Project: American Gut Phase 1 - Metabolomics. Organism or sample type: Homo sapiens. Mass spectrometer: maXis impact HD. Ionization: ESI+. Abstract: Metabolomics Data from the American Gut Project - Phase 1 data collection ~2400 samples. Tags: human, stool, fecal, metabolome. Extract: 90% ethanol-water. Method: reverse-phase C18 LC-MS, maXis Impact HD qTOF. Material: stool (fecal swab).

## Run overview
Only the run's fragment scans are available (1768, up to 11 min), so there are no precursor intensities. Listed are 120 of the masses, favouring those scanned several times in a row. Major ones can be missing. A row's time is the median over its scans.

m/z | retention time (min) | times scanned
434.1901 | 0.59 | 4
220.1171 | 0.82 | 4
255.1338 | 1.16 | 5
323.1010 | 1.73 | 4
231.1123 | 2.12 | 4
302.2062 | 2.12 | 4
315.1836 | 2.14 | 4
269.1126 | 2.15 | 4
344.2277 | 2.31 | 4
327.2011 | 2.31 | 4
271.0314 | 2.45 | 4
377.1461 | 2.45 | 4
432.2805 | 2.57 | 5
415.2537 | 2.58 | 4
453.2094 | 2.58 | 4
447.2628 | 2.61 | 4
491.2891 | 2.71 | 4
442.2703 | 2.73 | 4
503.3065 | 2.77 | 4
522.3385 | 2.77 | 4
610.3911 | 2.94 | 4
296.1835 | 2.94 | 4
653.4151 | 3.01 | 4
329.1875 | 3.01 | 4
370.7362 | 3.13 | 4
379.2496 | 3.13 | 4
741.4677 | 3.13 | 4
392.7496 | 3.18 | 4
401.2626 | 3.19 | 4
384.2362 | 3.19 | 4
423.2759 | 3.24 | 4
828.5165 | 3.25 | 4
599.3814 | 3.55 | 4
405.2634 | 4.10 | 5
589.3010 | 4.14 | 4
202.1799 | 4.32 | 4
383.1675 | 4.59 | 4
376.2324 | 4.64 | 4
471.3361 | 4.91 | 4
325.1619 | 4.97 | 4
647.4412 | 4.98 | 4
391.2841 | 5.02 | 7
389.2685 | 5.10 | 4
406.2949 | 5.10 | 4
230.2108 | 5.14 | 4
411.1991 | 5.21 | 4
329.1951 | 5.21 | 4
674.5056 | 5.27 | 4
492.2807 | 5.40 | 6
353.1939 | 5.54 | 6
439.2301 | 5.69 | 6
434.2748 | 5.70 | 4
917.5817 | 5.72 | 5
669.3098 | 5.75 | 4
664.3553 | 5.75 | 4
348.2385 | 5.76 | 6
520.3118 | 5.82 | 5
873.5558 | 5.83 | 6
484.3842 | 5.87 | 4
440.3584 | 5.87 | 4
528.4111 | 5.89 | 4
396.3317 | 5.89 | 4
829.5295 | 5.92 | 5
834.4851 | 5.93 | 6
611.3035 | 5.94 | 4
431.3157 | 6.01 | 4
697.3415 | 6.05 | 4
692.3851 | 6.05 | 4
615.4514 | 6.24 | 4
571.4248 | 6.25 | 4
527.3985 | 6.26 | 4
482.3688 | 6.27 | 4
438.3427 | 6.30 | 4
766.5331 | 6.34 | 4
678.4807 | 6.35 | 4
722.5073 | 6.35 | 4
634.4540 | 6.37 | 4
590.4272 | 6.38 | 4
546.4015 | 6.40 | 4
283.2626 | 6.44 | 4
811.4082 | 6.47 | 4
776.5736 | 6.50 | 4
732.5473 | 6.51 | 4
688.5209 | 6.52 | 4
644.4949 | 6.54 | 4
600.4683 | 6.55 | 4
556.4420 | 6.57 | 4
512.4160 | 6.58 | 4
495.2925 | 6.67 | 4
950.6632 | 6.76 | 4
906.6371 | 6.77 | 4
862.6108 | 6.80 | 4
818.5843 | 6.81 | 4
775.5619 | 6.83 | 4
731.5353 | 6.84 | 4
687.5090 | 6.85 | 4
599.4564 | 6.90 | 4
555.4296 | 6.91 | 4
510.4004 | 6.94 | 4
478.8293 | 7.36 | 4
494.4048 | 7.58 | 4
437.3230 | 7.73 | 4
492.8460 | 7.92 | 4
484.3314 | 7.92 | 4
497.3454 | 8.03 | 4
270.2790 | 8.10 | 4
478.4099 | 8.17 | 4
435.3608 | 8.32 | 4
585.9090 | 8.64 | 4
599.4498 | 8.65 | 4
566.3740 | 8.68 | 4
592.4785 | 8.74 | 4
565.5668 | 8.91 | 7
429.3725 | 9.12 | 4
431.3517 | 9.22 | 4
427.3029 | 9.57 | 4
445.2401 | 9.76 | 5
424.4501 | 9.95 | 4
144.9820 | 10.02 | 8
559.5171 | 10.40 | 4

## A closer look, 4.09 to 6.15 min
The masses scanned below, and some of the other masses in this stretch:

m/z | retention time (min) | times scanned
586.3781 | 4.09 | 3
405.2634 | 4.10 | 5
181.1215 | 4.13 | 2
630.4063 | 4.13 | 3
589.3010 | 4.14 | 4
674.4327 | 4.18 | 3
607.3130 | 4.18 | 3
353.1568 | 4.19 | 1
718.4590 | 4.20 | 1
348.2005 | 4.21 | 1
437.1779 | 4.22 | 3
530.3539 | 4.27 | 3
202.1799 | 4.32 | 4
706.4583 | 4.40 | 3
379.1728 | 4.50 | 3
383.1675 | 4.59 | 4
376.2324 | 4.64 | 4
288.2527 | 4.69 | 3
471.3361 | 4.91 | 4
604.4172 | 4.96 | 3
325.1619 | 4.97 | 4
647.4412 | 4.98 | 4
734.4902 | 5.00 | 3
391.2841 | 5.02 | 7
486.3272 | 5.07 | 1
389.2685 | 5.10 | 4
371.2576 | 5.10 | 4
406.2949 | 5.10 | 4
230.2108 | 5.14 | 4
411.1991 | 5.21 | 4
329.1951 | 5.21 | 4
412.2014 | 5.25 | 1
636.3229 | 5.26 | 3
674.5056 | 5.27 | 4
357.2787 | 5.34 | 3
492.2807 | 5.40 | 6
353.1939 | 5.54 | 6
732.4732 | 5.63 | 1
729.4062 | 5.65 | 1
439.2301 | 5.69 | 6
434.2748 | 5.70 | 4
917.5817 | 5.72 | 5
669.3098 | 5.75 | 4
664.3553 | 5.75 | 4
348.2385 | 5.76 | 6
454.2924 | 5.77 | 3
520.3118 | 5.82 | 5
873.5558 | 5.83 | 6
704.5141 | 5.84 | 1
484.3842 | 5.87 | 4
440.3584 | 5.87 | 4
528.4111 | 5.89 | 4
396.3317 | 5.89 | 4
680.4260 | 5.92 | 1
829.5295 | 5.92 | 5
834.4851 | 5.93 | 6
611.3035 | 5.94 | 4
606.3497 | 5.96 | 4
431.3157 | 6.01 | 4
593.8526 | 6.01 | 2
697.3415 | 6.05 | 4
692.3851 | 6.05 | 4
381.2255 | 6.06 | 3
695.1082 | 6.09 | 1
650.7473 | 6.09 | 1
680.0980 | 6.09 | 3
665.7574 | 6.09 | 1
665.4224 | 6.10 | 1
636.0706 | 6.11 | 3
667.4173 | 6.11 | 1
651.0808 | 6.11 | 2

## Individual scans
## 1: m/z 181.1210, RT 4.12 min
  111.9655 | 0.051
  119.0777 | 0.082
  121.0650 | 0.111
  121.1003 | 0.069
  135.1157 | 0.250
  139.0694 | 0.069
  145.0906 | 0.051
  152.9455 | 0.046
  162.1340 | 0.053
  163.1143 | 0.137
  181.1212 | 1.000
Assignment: Ion formula C11H17O2+; adduct and structure open. A better scan would help confirm this.

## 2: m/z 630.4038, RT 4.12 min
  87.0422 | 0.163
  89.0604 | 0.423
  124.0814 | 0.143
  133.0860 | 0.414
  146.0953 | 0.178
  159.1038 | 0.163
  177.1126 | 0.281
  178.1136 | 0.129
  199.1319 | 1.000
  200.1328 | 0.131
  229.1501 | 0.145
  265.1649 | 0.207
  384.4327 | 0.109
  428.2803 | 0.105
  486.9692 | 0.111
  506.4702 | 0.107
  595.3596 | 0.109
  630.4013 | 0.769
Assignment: Ion C29H60NO13+, likely [M+NH4]+ of C29H56O13; structure open. A better scan would help confirm this.
Assigned peaks: 89.0604 C4H9O2+; 159.1038 C11H13N+•; 199.1319 C11H19O3+; 265.1649 C12H25O6+; 630.4013 C29H60NO13+ precursor

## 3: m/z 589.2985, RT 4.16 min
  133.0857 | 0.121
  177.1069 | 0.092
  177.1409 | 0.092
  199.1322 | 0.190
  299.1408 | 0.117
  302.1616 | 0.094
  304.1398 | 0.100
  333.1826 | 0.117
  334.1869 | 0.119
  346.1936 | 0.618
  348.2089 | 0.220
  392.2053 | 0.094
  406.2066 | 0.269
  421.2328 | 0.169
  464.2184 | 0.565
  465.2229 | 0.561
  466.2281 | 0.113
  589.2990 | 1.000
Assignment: Ion C33H41N4O6+, likely [M+H]+ of C33H40N4O6; structure open. A better scan would help confirm this.
Ranked candidates for C33H40N4O6 [M+H]+: 15% C=CC1=C(C)C(CC2=NC(=Cc3[nH]c(CC4NC(=O)C(C)=C4CC)c(C)c3CCC(=O)O)C(CCC(=O)O)=C2C)NC1=O; 3% CCC1=C(C)C(C=c2[nH]c(=Cc3[nH]c(CC4NC(=O)C(C)=C4CC)c(C)c3CCC(=O)O)c(CCC(=O)O)c2C)=NC1=O; 82% something else
Assigned peaks: 199.1322 C11H19O3+; 302.1616 C17H22N2O3+•; 304.1398 C16H20N2O4+•; 334.1869 C18H26N2O4+•; 346.1936 C24H26O2+•; 348.2089 C24H28O2+•; 392.2053 C21H30NO6+ (loss of C12H11N3); 406.2066 C21H30N2O6+•; 421.2328 C22H33N2O6+ (loss of C11H8N2); 465.2229 C26H31N3O5+•; 589.2990 C33H41N4O6+ precursor

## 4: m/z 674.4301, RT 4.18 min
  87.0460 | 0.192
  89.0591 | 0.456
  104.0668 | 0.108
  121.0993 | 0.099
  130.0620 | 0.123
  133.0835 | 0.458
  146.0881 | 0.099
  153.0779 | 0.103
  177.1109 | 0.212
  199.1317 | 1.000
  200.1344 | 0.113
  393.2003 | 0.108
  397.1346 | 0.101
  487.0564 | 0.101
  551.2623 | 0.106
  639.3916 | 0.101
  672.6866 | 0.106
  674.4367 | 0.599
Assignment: Losses from the precursor: H2O + NH3 to 639.3916. By mass alone: 89.0591 C4H9O2+. Often a marker: 89.0591 (polyethylene glycol unit); isomers are possible.

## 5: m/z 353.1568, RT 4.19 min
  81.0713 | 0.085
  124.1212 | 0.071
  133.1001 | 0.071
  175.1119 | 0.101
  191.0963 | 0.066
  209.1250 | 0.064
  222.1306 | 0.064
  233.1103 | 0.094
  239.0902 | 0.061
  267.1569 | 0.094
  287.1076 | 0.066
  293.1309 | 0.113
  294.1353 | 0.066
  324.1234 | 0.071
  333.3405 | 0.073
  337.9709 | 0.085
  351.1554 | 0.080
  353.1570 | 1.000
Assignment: Tentative composition C16H26NaO7+.

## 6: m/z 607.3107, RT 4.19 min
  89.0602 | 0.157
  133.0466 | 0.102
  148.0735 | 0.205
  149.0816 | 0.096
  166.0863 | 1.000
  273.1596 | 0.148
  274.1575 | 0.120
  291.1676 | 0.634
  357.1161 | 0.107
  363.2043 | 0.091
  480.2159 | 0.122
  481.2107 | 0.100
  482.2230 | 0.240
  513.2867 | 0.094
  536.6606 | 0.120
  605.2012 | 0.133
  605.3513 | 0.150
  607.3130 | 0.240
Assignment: Tentative composition C33H43N4O7+. A better scan would help confirm this.
Assigned peaks: 149.0816 C7H9N4+; 166.0863 C9H12NO2+; 273.1596 C16H21N2O2+; 274.1575 C20H20N+; 480.2159 C31H30NO4+; 481.2107 C30H29N2O4+; 607.3130 C33H43N4O7+ precursor

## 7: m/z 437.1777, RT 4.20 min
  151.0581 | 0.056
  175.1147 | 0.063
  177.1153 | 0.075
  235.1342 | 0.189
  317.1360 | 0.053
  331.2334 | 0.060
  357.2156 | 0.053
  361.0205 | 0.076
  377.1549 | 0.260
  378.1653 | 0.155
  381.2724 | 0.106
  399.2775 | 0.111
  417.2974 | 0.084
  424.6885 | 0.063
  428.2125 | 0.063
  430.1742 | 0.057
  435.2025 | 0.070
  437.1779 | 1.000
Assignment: Tentative composition C20H30NaO9+.

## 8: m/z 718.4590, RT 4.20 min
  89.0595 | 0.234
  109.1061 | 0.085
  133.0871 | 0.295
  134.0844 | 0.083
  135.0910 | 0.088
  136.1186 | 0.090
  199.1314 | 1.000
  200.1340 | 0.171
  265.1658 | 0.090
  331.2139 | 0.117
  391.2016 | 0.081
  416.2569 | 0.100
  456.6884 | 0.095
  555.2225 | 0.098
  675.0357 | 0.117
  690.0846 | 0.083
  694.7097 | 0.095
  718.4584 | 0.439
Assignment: Tentative composition C33H68NO15+. A better scan would help confirm this.
Assigned peaks: 89.0595 C4H9O2+; 199.1314 C11H19O3+; 331.2139 C20H29NO3+•; 718.4584 C33H68NO15+ precursor

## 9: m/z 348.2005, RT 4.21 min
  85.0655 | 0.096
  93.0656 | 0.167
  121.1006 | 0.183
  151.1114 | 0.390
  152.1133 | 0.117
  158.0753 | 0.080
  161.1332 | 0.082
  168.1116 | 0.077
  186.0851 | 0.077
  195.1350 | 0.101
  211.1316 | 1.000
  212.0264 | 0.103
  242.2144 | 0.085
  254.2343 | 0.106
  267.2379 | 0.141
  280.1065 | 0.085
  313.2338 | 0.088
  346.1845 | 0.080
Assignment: Tentative composition C16H30NO7+.
Ranked candidates for C16H26O7 [M+NH4]+: 11% Iridodial glucoside, CC1=COC(OC2OC(CO)C(O)C(O)C2O)C2C(C)CCC12; 3% CC(=O)OCC1OC(C(C)(C)C)C(OC(C)=O)C1COC(C)=O; 86% something else
Assigned peaks: 85.0655 C5H9O+; 121.1006 C9H13+; 151.1114 C10H15O+ (loss of C6H15NO6); 211.1316 C12H19O3+ (loss of C4H11NO4)

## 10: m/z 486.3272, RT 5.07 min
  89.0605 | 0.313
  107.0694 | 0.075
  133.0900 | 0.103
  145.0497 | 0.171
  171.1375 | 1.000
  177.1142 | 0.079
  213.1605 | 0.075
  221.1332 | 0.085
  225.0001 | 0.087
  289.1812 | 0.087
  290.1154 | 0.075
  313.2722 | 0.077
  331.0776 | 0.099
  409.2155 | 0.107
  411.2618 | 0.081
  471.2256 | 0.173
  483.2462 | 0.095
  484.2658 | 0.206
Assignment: By mass alone: 107.0694 C4H11O3+.

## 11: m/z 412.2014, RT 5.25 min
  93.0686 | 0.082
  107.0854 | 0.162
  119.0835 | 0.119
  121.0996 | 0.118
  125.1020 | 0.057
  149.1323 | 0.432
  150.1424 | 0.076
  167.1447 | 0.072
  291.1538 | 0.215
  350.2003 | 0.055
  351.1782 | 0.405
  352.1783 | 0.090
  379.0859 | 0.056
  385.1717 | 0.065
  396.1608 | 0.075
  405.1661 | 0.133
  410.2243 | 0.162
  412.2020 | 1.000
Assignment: Tentative composition C19H32NaO8+. What was isolated is the M+1 isotope of that ion.

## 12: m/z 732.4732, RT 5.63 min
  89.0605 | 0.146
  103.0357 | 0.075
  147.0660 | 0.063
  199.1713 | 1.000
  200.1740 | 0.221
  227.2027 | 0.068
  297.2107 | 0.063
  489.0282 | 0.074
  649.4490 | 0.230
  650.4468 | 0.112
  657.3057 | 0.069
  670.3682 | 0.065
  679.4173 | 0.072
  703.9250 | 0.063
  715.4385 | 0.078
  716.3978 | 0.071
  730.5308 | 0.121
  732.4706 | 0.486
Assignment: Tentative composition C34H70NO15+. Much of the strong signal is not assigned to this ion.

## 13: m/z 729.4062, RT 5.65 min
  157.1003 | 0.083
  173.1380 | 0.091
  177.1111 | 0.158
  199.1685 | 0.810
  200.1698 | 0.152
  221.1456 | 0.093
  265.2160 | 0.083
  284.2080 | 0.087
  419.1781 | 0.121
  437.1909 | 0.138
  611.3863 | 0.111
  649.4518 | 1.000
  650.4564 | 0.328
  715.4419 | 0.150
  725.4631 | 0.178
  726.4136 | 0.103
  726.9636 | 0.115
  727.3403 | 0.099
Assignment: By mass alone: 157.1003 C12H13+.

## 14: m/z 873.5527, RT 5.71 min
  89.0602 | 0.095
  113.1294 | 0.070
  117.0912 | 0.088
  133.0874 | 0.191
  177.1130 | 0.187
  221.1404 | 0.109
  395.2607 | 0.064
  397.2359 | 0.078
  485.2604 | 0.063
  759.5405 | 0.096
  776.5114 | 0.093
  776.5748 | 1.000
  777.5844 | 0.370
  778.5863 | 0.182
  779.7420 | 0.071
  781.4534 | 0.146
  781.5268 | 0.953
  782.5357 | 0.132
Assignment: By mass alone: 117.0912 C6H13O2+, 89.0602 C4H9O2+.

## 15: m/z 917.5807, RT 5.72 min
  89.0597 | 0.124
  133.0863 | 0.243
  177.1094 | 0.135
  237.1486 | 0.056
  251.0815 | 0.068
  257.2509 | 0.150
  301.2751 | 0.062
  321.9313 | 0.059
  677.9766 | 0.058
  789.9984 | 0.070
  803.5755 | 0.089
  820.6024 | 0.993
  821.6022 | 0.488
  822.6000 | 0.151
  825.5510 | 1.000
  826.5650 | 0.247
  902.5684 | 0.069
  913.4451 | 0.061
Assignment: By mass alone: 89.0597 C4H9O2+.

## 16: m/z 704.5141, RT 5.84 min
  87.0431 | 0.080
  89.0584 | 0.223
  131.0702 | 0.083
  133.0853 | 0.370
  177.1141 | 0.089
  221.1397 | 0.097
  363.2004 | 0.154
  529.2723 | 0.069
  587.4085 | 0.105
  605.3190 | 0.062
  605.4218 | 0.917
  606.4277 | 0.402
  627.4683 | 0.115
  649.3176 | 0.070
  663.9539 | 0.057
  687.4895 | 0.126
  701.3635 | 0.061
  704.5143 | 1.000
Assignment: Tentative composition C34H74NO13+.
Assigned peaks: 87.0431 C4H7O2+; 131.0702 C6H11O3+; 221.1397 C13H19NO2+•; 363.2004 C17H31O8+; 605.4218 C32H61O10+; 627.4683 C32H67O11+ (loss of C2H7NO2); 687.4895 C34H71O13+ (loss of NH3); 704.5143 C34H74NO13+ precursor

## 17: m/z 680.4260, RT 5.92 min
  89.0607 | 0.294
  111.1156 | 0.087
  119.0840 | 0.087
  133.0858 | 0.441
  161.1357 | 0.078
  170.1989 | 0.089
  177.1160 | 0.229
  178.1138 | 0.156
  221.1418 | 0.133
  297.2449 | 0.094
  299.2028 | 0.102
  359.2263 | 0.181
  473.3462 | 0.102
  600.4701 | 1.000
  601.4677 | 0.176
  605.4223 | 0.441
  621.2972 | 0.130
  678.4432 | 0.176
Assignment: Losses from the precursor: SO3 to 600.4701. By mass alone: 111.1156 C8H15+.

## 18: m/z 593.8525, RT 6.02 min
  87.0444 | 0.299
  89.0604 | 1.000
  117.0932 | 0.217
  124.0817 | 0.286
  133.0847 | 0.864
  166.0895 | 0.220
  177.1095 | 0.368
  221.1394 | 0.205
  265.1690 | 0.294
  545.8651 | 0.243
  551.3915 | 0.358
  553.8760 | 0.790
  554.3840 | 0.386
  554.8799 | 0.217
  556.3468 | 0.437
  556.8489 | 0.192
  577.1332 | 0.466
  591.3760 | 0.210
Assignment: By mass alone: 89.0604 C4H9O2+, 87.0444 C4H7O2+. Often a marker: 89.0604 (polyethylene glycol unit); isomers are possible.

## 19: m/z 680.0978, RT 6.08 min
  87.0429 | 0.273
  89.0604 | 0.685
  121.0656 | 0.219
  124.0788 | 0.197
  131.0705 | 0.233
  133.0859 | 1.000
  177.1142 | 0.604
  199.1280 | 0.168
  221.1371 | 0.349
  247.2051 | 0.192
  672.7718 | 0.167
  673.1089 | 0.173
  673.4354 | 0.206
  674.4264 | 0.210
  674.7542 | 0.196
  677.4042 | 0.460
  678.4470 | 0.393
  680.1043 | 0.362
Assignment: By mass alone: 131.0705 C6H11O3+, 89.0604 C4H9O2+, 87.0429 C4H7O2+. Often a marker: 89.0604 (polyethylene glycol unit); isomers are possible.

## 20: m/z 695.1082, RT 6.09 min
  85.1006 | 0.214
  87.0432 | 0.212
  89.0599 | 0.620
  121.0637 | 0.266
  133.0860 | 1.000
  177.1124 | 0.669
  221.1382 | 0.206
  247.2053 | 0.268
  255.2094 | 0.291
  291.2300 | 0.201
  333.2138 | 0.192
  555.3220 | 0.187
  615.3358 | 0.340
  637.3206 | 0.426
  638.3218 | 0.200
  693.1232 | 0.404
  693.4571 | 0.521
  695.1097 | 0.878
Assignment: By mass alone: 89.0599 C4H9O2+, 87.0432 C4H7O2+, 85.1006 C6H13+. Often a marker: 89.0599 (polyethylene glycol unit); isomers are possible.

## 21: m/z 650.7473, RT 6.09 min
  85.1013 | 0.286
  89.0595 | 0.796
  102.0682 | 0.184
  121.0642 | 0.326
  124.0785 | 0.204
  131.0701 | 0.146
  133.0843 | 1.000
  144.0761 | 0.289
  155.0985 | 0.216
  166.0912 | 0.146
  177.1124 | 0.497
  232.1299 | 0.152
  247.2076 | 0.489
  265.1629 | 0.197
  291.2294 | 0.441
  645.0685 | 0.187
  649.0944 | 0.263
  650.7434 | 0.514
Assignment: By mass alone: 144.0761 C5H10N3O2+, 89.0595 C4H9O2+, 85.1013 C6H13+. Often a marker: 89.0595 (polyethylene glycol unit); isomers are possible.

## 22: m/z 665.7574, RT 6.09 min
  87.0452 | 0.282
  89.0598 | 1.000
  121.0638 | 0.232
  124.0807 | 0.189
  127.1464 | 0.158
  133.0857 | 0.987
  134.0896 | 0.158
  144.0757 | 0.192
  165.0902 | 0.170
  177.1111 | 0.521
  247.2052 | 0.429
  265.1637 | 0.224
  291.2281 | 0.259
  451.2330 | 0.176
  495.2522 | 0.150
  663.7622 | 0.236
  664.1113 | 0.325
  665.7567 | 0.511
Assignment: By mass alone: 144.0757 C5H10N3O2+, 89.0598 C4H9O2+. Often a marker: 89.0598 (polyethylene glycol unit); isomers are possible.

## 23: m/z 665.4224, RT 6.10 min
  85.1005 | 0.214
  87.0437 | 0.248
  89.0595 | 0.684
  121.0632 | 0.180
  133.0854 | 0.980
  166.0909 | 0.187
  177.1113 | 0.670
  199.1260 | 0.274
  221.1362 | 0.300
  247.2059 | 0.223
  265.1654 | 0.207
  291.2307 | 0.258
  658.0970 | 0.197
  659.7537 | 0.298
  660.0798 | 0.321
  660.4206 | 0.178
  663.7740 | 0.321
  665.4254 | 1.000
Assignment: By mass alone: 89.0595 C4H9O2+, 87.0437 C4H7O2+, 85.1005 C6H13+. Often a marker: 89.0595 (polyethylene glycol unit); isomers are possible.

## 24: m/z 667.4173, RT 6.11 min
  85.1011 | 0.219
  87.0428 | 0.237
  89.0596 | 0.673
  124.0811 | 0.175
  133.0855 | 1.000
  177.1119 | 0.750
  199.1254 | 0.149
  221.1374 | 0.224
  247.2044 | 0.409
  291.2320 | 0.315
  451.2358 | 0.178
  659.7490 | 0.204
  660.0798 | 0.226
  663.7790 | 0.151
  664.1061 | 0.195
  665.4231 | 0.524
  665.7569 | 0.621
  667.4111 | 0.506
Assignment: By mass alone: 89.0596 C4H9O2+, 85.1011 C6H13+. Often a marker: 89.0596 (polyethylene glycol unit); isomers are possible.

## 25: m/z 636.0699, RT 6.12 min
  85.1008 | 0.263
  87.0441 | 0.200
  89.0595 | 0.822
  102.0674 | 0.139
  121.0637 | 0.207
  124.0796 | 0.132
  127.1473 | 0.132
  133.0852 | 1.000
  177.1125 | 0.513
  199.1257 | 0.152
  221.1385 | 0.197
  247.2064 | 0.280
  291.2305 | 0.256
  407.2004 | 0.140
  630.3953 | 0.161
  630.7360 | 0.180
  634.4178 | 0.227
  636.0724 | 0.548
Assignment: By mass alone: 127.1473 C9H19+, 89.0595 C4H9O2+, 87.0441 C4H7O2+, 85.1008 C6H13+. Often a marker: 89.0595 (polyethylene glycol unit); isomers are possible.

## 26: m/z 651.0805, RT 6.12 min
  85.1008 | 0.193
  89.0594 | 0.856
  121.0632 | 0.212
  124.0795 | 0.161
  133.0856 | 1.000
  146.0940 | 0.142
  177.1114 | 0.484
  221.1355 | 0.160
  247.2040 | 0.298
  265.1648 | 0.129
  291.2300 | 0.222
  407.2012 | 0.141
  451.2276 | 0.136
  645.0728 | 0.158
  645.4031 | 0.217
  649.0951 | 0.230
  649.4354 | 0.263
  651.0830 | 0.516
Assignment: By mass alone: 89.0594 C4H9O2+, 85.1008 C6H13+. Often a marker: 89.0594 (polyethylene glycol unit); isomers are possible.

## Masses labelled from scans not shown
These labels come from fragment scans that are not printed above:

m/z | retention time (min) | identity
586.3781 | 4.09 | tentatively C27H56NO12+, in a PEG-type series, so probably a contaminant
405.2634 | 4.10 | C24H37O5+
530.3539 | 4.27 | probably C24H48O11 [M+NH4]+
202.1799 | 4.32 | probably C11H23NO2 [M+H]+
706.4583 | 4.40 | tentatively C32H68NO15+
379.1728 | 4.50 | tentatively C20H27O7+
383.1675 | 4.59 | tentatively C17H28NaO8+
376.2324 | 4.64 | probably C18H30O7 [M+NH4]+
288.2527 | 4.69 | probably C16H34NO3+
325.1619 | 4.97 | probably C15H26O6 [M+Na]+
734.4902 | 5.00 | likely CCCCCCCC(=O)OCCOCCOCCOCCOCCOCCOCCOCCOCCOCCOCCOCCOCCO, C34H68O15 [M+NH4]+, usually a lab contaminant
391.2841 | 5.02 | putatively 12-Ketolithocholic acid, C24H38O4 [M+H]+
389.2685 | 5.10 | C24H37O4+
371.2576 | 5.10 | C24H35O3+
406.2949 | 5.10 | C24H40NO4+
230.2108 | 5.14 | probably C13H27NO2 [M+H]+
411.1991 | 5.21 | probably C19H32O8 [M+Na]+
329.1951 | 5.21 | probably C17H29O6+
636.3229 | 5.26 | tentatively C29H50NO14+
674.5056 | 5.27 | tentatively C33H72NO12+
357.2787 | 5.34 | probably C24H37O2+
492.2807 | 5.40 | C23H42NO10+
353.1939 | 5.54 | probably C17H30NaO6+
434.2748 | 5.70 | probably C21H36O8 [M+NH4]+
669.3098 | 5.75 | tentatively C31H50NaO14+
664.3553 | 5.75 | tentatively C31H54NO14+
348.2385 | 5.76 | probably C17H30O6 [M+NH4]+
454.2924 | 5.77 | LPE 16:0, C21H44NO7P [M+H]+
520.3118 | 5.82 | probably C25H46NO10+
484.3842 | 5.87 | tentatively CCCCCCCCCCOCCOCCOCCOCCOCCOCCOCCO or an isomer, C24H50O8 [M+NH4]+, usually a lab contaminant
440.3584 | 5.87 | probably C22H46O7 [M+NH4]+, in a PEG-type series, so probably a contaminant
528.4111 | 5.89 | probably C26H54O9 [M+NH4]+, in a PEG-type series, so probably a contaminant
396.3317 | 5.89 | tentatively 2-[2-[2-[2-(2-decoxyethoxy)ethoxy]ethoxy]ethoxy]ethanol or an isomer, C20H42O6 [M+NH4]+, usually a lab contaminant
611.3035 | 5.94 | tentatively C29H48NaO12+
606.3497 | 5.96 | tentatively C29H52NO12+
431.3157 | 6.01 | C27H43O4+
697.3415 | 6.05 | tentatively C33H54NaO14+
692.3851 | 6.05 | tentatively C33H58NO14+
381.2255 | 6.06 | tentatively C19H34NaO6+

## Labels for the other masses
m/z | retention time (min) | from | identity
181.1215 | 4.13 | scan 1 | probably C11H17O2+
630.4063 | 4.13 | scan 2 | probably C29H56O13 [M+NH4]+, in a PEG-type series, so probably a contaminant
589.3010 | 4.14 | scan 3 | probably C33H40N4O6 [M+H]+
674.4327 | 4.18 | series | likely a PEG-type polymer or detergent, one of a series 44.026 Da apart in neutral mass
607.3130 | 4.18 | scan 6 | tentatively C33H43N4O7+
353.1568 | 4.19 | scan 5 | tentatively C16H26NaO7+
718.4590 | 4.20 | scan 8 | tentatively C33H68NO15+, in a PEG-type series, so probably a contaminant
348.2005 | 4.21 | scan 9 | tentatively C16H30NO7+
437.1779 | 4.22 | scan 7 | tentatively C20H30NaO9+
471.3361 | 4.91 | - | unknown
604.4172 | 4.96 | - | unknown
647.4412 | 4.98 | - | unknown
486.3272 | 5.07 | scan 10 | unknown
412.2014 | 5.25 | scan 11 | perhaps an isotope peak of C19H32NaO8+
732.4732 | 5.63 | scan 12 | tentatively C34H70NO15+ (the spectrum may be mixed), in a PEG-type series, so probably a contaminant
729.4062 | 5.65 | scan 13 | unknown
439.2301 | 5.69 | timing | probably [M+Na]+ of the molecule that gives 434.2748 (C21H36O8)
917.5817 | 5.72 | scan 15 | unknown
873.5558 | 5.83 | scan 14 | unknown
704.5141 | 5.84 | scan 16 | tentatively C34H74NO13+
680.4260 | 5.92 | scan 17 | unknown
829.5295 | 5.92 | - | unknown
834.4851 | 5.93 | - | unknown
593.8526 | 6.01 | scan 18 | unknown
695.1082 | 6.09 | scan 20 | unknown
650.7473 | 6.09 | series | likely a PEG-type polymer or detergent, one of a series 44.026 Da apart in neutral mass
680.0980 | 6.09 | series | likely a PEG-type polymer or detergent, one of a series 44.026 Da apart in neutral mass
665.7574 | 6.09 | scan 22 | unknown
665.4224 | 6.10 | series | likely a PEG-type polymer or detergent, one of a series 44.026 Da apart in neutral mass
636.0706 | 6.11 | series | likely a PEG-type polymer or detergent, one of a series 44.026 Da apart in neutral mass
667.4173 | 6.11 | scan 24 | unknown
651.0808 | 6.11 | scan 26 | unknown

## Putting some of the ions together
- At 5.70 min, 2 masses probably come from one molecule, C21H36O8: 434.2748 [M+NH4]+ and 439.2301 [M+Na]+.